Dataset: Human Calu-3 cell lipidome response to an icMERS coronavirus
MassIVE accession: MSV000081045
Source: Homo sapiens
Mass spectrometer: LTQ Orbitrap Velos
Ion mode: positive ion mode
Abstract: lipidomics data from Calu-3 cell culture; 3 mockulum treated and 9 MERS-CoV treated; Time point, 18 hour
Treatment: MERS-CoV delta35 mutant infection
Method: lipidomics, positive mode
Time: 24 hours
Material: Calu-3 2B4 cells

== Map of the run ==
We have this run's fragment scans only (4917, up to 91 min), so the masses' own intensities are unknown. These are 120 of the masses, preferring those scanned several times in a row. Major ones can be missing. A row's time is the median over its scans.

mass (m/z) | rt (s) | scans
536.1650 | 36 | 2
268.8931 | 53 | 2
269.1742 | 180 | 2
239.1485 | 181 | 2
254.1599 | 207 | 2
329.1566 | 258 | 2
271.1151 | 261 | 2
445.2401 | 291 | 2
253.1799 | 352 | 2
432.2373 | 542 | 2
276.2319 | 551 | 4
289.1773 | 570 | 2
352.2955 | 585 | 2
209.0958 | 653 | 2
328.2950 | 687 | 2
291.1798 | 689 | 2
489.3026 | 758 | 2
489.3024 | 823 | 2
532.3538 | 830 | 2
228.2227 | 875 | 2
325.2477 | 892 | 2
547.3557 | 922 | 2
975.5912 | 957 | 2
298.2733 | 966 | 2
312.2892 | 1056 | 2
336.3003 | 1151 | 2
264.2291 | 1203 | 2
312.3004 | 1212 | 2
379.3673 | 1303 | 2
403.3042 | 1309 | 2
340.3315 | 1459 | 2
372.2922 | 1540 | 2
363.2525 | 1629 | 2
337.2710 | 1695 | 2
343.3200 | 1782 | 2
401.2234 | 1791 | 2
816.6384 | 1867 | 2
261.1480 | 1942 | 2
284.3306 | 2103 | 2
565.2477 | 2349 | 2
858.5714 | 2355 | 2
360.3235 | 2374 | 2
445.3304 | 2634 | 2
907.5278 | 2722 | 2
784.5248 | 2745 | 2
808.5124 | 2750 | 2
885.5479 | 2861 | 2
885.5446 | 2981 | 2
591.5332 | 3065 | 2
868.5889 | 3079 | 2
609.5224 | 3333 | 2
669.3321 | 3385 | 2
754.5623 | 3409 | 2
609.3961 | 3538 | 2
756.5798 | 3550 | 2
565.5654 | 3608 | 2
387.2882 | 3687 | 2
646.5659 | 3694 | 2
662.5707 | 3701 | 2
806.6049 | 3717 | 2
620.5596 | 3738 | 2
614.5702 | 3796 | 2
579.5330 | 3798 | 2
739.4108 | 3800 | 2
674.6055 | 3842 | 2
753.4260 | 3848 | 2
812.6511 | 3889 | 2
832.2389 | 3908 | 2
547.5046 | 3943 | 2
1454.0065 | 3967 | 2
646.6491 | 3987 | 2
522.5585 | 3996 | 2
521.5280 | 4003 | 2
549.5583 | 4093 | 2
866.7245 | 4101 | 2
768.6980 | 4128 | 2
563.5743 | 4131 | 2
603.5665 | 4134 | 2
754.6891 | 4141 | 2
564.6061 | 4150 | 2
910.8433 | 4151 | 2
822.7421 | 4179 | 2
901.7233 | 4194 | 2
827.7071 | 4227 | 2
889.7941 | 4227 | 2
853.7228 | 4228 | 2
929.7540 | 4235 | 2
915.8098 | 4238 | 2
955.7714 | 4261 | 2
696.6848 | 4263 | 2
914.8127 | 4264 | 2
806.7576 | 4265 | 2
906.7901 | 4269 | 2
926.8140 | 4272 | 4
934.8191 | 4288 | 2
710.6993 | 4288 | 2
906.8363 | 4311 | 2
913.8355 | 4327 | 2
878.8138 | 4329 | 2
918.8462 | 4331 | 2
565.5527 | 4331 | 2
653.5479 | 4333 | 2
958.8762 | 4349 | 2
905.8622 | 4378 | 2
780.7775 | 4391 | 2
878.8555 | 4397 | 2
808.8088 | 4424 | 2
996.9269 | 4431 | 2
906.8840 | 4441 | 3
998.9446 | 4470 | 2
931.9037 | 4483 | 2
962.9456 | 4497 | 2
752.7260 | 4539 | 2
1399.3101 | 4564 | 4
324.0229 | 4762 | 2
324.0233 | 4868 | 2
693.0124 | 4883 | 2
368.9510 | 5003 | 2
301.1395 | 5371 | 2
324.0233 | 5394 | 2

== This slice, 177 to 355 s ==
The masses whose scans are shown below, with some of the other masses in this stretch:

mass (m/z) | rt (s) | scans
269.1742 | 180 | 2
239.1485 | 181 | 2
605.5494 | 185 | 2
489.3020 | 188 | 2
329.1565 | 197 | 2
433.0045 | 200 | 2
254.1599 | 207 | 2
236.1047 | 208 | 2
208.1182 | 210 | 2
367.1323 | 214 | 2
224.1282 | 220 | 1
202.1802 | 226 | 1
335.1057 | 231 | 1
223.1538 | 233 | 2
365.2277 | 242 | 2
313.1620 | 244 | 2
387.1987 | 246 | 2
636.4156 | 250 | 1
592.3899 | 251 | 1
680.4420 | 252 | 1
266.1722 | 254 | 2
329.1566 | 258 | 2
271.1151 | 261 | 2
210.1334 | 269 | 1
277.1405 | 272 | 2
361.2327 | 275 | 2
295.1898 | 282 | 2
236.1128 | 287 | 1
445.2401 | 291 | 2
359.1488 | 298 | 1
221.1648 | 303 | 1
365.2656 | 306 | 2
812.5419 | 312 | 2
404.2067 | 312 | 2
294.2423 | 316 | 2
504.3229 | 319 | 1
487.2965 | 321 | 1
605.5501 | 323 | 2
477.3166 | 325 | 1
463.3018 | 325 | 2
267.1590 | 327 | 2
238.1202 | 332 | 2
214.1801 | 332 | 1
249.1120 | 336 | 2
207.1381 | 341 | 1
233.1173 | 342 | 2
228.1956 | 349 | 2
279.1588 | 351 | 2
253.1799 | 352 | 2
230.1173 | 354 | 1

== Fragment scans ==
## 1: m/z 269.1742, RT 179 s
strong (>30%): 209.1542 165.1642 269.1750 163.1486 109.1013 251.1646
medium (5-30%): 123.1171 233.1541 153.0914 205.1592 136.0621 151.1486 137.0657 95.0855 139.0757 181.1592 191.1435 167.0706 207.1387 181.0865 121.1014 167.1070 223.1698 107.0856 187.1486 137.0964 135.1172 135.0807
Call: Ion formula C15H25O4+; adduct and structure open.
Fragment ions: 95.0855: C7H11+; 107.0856: C8H11+; 109.1013: C8H13+; 121.1014: C9H13+; 123.1171: C9H15+; 135.0807: C9H11O+; 135.1172: C10H15+; 137.0964: C9H13O+; 139.0757: C8H11O2+; 151.1486: C11H19+; 153.0914: C9H13O2+; 163.1486: C12H19+; 165.1642: C12H21+; 167.0706: C9H11O3+; 167.1070: C10H15O2+; 181.0865: C10H13O3+ (C5H12O lost); 181.1592: C12H21O+ (C3H4O3 lost); 187.1486: C14H19+; 191.1435: C13H19O+ (C2H6O3 lost); 205.1592: C14H21O+ (CH2O2 + H2O lost); 207.1387: C13H19O2+ (C2H6O2 lost); 209.1542: C13H21O2+ (C2H4O2 lost); 223.1698: C14H23O2+ (CH2O2 lost); 233.1541: C15H21O2+ (2 H2O lost); 251.1646: C15H23O3+ (H2O lost); 269.1750: C15H25O4+ precursor

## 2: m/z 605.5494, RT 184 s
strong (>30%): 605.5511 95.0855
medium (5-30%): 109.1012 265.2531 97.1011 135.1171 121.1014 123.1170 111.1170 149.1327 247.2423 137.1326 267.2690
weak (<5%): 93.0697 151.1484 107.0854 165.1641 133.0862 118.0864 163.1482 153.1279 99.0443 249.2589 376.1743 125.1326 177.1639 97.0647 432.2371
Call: C39H73O4+; most likely C39H74O5 as [M+H-H2O]+. No structure assigned. Class: Glycerolipids.
Fragment ions: 93.0697: C7H9+; 95.0855: C7H11+; 97.1011: C7H13+; 99.0443: C5H7O2+; 107.0854: C8H11+; 109.1012: C8H13+; 111.1170: C8H15+; 121.1014: C9H13+; 123.1170: C9H15+; 125.1326: C9H17+; 135.1171: C10H15+; 137.1326: C10H17+; 149.1327: C11H17+; 151.1484: C11H19+; 153.1279: C10H17O+; 163.1482: C12H19+; 165.1641: C12H21+; 177.1639: C13H21+; 247.2423: C18H31+; 249.2589: C18H33+; 265.2531: C18H33O+; 267.2690: C18H35O+; 605.5511: C39H73O4+ precursor

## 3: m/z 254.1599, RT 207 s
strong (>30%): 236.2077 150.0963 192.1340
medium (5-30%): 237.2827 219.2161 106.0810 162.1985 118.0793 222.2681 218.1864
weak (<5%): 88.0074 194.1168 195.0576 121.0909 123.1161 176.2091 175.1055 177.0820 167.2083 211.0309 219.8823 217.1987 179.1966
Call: Best ion formula, uncertain: C10H24NO6+. This scan alone may not settle the call. Some main peaks are unassigned, so the spectrum may be mixed.

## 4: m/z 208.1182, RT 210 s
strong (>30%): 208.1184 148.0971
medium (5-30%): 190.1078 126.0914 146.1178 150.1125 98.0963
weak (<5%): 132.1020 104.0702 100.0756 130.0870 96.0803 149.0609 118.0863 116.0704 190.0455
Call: Best ion formula, uncertain: C8H18NO5+.
Fragment ions: 98.0963: C6H12N+; 100.0756: C5H10NO+; 104.0702: C4H10NO2+; 126.0914: C7H12NO+; 132.1020: C6H14NO2+ (C2H4O3 lost); 146.1178: C7H16NO2+ (CH2O3 lost); 148.0971: C6H14NO3+ (C2H4O2 lost); 150.1125: C6H16NO3+ (C2H2O2 lost); 190.1078: C8H16NO4+ (H2O lost); 208.1184: C8H18NO5+ precursor

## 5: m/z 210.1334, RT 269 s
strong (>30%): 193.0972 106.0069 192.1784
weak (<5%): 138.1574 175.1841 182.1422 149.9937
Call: Ion formula C8H20NO5+; adduct and structure open. This scan alone may not settle the call. Some main peaks are unassigned, so the spectrum may be mixed.

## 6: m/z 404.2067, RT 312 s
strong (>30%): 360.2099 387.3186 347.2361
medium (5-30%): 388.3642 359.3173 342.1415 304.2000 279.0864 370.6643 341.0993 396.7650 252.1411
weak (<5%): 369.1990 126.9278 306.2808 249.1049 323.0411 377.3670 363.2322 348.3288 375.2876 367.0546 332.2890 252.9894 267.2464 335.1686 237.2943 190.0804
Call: Ion formula C22H30NO6+; adduct and structure open. This scan alone may not settle the call. Some main peaks are unassigned, so the spectrum may be mixed.

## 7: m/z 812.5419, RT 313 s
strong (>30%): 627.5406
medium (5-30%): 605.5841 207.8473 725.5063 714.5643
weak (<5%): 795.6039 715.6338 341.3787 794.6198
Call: Best ion formula, uncertain: C44H79NO10P+.

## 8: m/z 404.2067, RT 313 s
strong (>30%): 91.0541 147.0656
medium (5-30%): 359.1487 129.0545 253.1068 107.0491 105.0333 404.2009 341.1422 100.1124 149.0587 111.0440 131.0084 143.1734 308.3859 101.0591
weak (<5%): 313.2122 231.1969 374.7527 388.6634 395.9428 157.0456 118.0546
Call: Ion formula C22H30NO6+; adduct and structure open.
Fragment ions: 91.0541: C7H7+; 101.0591: C5H9O2+; 105.0333: C7H5O+; 107.0491: C7H7O+; 111.0440: C6H7O2+; 129.0545: C6H9O3+; 147.0656: C6H11O4+; 253.1068: C13H17O5+; 359.1487: C20H23O6+ (C2H7N lost)

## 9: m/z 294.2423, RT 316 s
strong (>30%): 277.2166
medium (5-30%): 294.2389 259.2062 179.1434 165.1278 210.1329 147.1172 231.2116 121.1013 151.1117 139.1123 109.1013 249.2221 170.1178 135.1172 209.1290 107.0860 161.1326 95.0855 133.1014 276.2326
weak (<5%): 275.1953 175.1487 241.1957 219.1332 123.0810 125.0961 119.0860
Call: Ion formula C18H32NO2+; adduct and structure open.
Fragment ions: 95.0855: C7H11+; 107.0860: C8H11+; 109.1013: C8H13+; 121.1013: C9H13+; 123.0810: C8H11O+; 133.1014: C10H13+; 135.1172: C10H15+; 139.1123: C9H15O+; 147.1172: C11H15+; 151.1117: C10H15O+; 161.1326: C12H17+; 165.1278: C11H17O+; 170.1178: C9H16NO2+; 175.1487: C13H19+; 179.1434: C12H19O+; 231.2116: C17H27+ (CH5NO2 lost); 241.1957: C18H25+ (2 H2O + NH3 lost); 249.2221: C17H29O+ (CH3NO lost); 259.2062: C18H27O+ (H2O + NH3 lost); 276.2326: C18H30NO+ (H2O lost); 277.2166: C18H29O2+ (NH3 lost)

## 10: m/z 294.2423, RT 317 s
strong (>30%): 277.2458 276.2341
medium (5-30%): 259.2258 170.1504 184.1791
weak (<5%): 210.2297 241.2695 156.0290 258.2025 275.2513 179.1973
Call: Best ion formula, uncertain: C18H32NO2+. This scan alone may not settle the call. Some main peaks are unassigned, so the spectrum may be mixed.

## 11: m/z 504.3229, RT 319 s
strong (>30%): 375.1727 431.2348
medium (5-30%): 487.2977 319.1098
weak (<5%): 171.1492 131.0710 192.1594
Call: Best ion formula, uncertain: C29H47NO4P+.
Fragment ions: 319.1098: C17H20O4P+; 375.1727: C21H28O4P+; 431.2348: C25H36O4P+ (C4H11N lost); 487.2977: C29H44O4P+ (NH3 lost)
Ranked candidates for C29H43O4P [M+NH4]+: CC(C)(C)c1cc2c(c(C(C)(C)C)c1)OP(=O)(O)Oc1c(cc(C(C)(C)C)cc1C(C)(C)C)C2: 0.47; something else: 0.53

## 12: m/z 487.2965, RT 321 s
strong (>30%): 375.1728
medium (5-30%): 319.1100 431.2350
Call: [M+H]+ of C29H43O4P; best candidate, uncertain: CC(C)(C)c1cc2c(c(C(C)(C)C)c1)OP(=O)(O)Oc1c(cc(C(C)(C)C)cc1C(C)(C)C)C2.
Fragment ions: 319.1100: C17H20O4P+; 375.1728: C21H28O4P+; 431.2350: C25H36O4P+ (C4H8 lost)
Ranked candidates for C29H43O4P [M+H]+: CC(C)(C)c1cc2c(c(C(C)(C)C)c1)OP(=O)(O)Oc1c(cc(C(C)(C)C)cc1C(C)(C)C)C2: 0.53; CC(C)(C)c1ccc2c(C(C)(C)C)c1Cc1c(C(C)(C)C)ccc(c1C(C)(C)C)OP(=O)(O)O2: 0.04; COP1(=O)Oc2c(cc(C(C)(C)C)cc2C(C)(C)C)-c2cc(C(C)(C)C)cc(C(C)(C)C)c2O1: 0.04; CC(C)(C)c1cc2c(c(C(C)(C)C)c1)Cc1c(cc(C(C)(C)C)cc1C(C)(C)C)OP(=O)(O)O2: 0.04; something else: 0.35

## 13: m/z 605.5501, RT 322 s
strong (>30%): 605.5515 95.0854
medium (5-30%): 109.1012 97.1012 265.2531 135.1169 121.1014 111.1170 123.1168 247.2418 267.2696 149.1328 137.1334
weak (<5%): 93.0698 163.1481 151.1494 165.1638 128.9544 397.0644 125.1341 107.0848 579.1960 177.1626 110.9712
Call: Ion formula C39H73O4+; adduct and structure open.
Fragment ions: 93.0698: C7H9+; 95.0854: C7H11+; 97.1012: C7H13+; 107.0848: C8H11+; 109.1012: C8H13+; 111.1170: C8H15+; 121.1014: C9H13+; 123.1168: C9H15+; 135.1169: C10H15+; 137.1334: C10H17+; 149.1328: C11H17+; 163.1481: C12H19+; 165.1638: C12H21+; 247.2418: C18H31+; 265.2531: C18H33O+; 267.2696: C18H35O+; 605.5515: C39H73O4+ precursor

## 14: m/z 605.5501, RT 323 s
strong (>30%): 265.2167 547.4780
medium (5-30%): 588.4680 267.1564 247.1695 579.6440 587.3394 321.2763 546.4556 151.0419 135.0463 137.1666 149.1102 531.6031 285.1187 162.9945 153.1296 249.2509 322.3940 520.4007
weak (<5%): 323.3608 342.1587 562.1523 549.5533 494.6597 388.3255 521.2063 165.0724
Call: Best ion formula, uncertain: C39H73O4+. This scan alone may not settle the call.

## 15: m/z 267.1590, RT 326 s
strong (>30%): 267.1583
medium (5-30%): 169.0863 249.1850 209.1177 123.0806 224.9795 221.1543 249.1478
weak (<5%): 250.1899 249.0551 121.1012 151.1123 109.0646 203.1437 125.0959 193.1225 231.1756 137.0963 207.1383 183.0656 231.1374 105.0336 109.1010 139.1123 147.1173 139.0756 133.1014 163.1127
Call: Ion formula C15H23O4+; adduct and structure open.
Fragment ions: 105.0336: C7H5O+; 109.0646: C7H9O+; 109.1010: C8H13+; 121.1012: C9H13+; 123.0806: C8H11O+; 125.0959: C8H13O+; 133.1014: C10H13+; 137.0963: C9H13O+; 139.0756: C8H11O2+; 139.1123: C9H15O+; 147.1173: C11H15+; 151.1123: C10H15O+; 163.1127: C11H15O+; 169.0863: C9H13O3+ (C6H10O lost); 183.0656: C9H11O4+ (C6H12 lost); 193.1225: C12H17O2+ (C3H6O2 lost); 203.1437: C14H19O+ (CH2O2 + H2O lost); 207.1383: C13H19O2+ (C2H4O2 lost); 209.1177: C12H17O3+ (C3H6O lost); 221.1543: C14H21O2+ (CH2O2 lost); 231.1374: C15H19O2+ (2 H2O lost); 249.1478: C15H21O3+ (H2O lost); 267.1583: C15H23O4+ precursor

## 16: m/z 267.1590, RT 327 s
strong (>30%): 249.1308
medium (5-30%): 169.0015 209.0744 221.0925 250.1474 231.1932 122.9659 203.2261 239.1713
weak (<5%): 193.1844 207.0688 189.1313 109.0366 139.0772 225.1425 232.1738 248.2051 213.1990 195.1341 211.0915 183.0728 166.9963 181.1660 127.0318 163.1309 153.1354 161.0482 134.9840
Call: Ion formula C15H23O4+; adduct and structure open. This scan alone may not settle the call. Some main peaks are unassigned, so the spectrum may be mixed.

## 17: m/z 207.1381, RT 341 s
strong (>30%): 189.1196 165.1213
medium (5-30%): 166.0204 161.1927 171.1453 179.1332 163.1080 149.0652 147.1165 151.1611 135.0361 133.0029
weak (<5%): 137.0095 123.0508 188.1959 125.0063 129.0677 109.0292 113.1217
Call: Ion formula C13H19O2+; adduct and structure open. This scan alone may not settle the call. Some main peaks are unassigned, so the spectrum may be mixed.

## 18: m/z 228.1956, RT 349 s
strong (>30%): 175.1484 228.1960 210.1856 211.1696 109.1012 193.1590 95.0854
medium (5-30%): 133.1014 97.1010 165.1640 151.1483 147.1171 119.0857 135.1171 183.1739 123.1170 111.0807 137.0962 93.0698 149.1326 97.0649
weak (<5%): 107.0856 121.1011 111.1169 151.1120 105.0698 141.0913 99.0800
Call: Ion formula C13H26NO2+; adduct and structure open.
Fragment ions: 93.0698: C7H9+; 95.0854: C7H11+; 97.0649: C6H9O+; 97.1010: C7H13+; 107.0856: C8H11+; 109.1012: C8H13+; 111.0807: C7H11O+; 111.1169: C8H15+; 119.0857: C9H11+; 121.1011: C9H13+; 123.1170: C9H15+; 133.1014: C10H13+; 135.1171: C10H15+; 147.1171: C11H15+; 149.1326: C11H17+; 151.1120: C10H15O+; 151.1483: C11H19+ (C2H7NO2 lost); 165.1640: C12H21+ (CH5NO2 lost); 175.1484: C13H19+ (2 H2O + NH3 lost); 183.1739: C12H23O+ (CH3NO lost); 193.1590: C13H21O+ (H2O + NH3 lost); 210.1856: C13H24NO+ (H2O lost); 211.1696: C13H23O2+ (NH3 lost); 228.1960: C13H26NO2+ precursor

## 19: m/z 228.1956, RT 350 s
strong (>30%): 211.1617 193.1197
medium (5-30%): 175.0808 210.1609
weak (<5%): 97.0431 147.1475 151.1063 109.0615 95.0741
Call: Best ion formula, uncertain: C13H26NO2+. Some main peaks are unassigned, so the spectrum may be mixed.

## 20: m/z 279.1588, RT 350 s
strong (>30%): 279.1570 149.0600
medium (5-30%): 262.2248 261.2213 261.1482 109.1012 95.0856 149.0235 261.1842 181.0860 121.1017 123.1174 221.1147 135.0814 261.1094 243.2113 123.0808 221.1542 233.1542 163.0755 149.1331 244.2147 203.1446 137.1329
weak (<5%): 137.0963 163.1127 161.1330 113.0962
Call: Neutral losses: H2O to 261.1482. Fragments with one fitting formula: 163.1127 C11H15O+, 161.1330 C12H17+, 149.1331 C11H17+, 137.1329 C10H17+, 137.0963 C9H13O+, 135.0814 C9H11O+, 123.1174 C9H15+, 123.0808 C8H11O+, 121.1017 C9H13+, 113.0962 C7H13O+, 109.1012 C8H13+, 95.0856 C7H11+. No formula scored well. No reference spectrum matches.

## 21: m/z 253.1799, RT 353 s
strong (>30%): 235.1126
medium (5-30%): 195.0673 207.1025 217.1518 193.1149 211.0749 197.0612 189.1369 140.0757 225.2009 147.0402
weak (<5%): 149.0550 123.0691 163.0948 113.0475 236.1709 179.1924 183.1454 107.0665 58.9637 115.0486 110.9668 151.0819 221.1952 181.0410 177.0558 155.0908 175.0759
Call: Best ion formula, uncertain: C15H25O3+. This scan alone may not settle the call. Some main peaks are unassigned, so the spectrum may be mixed.

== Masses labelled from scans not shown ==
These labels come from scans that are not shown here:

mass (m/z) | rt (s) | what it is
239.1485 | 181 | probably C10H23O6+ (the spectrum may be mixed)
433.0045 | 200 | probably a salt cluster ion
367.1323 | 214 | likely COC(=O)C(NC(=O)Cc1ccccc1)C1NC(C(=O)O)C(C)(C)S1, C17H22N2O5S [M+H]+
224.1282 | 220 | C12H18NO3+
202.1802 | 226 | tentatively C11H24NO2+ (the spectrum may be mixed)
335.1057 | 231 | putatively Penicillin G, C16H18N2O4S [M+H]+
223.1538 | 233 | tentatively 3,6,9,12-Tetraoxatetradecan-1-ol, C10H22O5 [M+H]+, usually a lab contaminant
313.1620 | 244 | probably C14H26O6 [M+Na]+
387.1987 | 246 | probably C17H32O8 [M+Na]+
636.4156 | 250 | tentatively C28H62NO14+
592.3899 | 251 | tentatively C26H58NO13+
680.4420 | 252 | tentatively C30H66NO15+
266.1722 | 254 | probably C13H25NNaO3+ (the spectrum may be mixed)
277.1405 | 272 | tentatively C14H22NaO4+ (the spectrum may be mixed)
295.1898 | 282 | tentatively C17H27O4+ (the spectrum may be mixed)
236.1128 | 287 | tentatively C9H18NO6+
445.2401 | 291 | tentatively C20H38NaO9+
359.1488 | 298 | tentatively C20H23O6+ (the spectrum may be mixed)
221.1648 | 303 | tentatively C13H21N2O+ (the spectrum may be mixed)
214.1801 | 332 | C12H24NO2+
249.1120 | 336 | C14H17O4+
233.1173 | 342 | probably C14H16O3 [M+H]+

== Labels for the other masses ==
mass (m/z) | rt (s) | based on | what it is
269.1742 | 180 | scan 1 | C15H25O4+
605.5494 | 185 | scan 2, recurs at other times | probably C39H74O5 [M+H-H2O]+ (perhaps background, or a peak's tail)
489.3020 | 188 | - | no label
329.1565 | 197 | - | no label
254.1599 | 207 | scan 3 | tentatively C10H24NO6+ (the spectrum may be mixed)
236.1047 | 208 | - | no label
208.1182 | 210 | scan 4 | tentatively C8H18NO5+
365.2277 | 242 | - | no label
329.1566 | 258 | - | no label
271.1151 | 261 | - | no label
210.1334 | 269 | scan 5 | probably C8H20NO5+ (the spectrum may be mixed)
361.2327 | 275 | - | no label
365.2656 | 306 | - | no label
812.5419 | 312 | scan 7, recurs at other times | tentatively C44H79NO10P+ (perhaps background, or a peak's tail)
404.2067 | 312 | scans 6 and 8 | probably C22H30NO6+ (the spectrum may be mixed)
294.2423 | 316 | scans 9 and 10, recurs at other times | C18H32NO2+ (perhaps background, or a peak's tail)
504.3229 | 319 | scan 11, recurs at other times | tentatively C29H47NO4P+ (perhaps background, or a peak's tail)
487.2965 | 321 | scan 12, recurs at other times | tentatively CC(C)(C)c1cc2c(c(C(C)(C)C)c1)OP(=O)(O)Oc1c(cc(C(C)(C)C)cc1C(C)(C)C)C2, C29H43O4P [M+H]+, usually a lab contaminant (perhaps background, or a peak's tail)
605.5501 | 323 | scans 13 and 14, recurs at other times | C39H73O4+ (perhaps background, or a peak's tail)
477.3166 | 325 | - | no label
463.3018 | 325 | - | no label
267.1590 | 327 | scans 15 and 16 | C15H23O4+
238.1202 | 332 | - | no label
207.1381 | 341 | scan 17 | probably C13H19O2+ (the spectrum may be mixed)
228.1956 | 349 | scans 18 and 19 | C13H26NO2+
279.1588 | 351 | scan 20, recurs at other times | no label (perhaps background, or a peak's tail)
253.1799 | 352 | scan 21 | tentatively C15H25O3+ (the spectrum may be mixed)
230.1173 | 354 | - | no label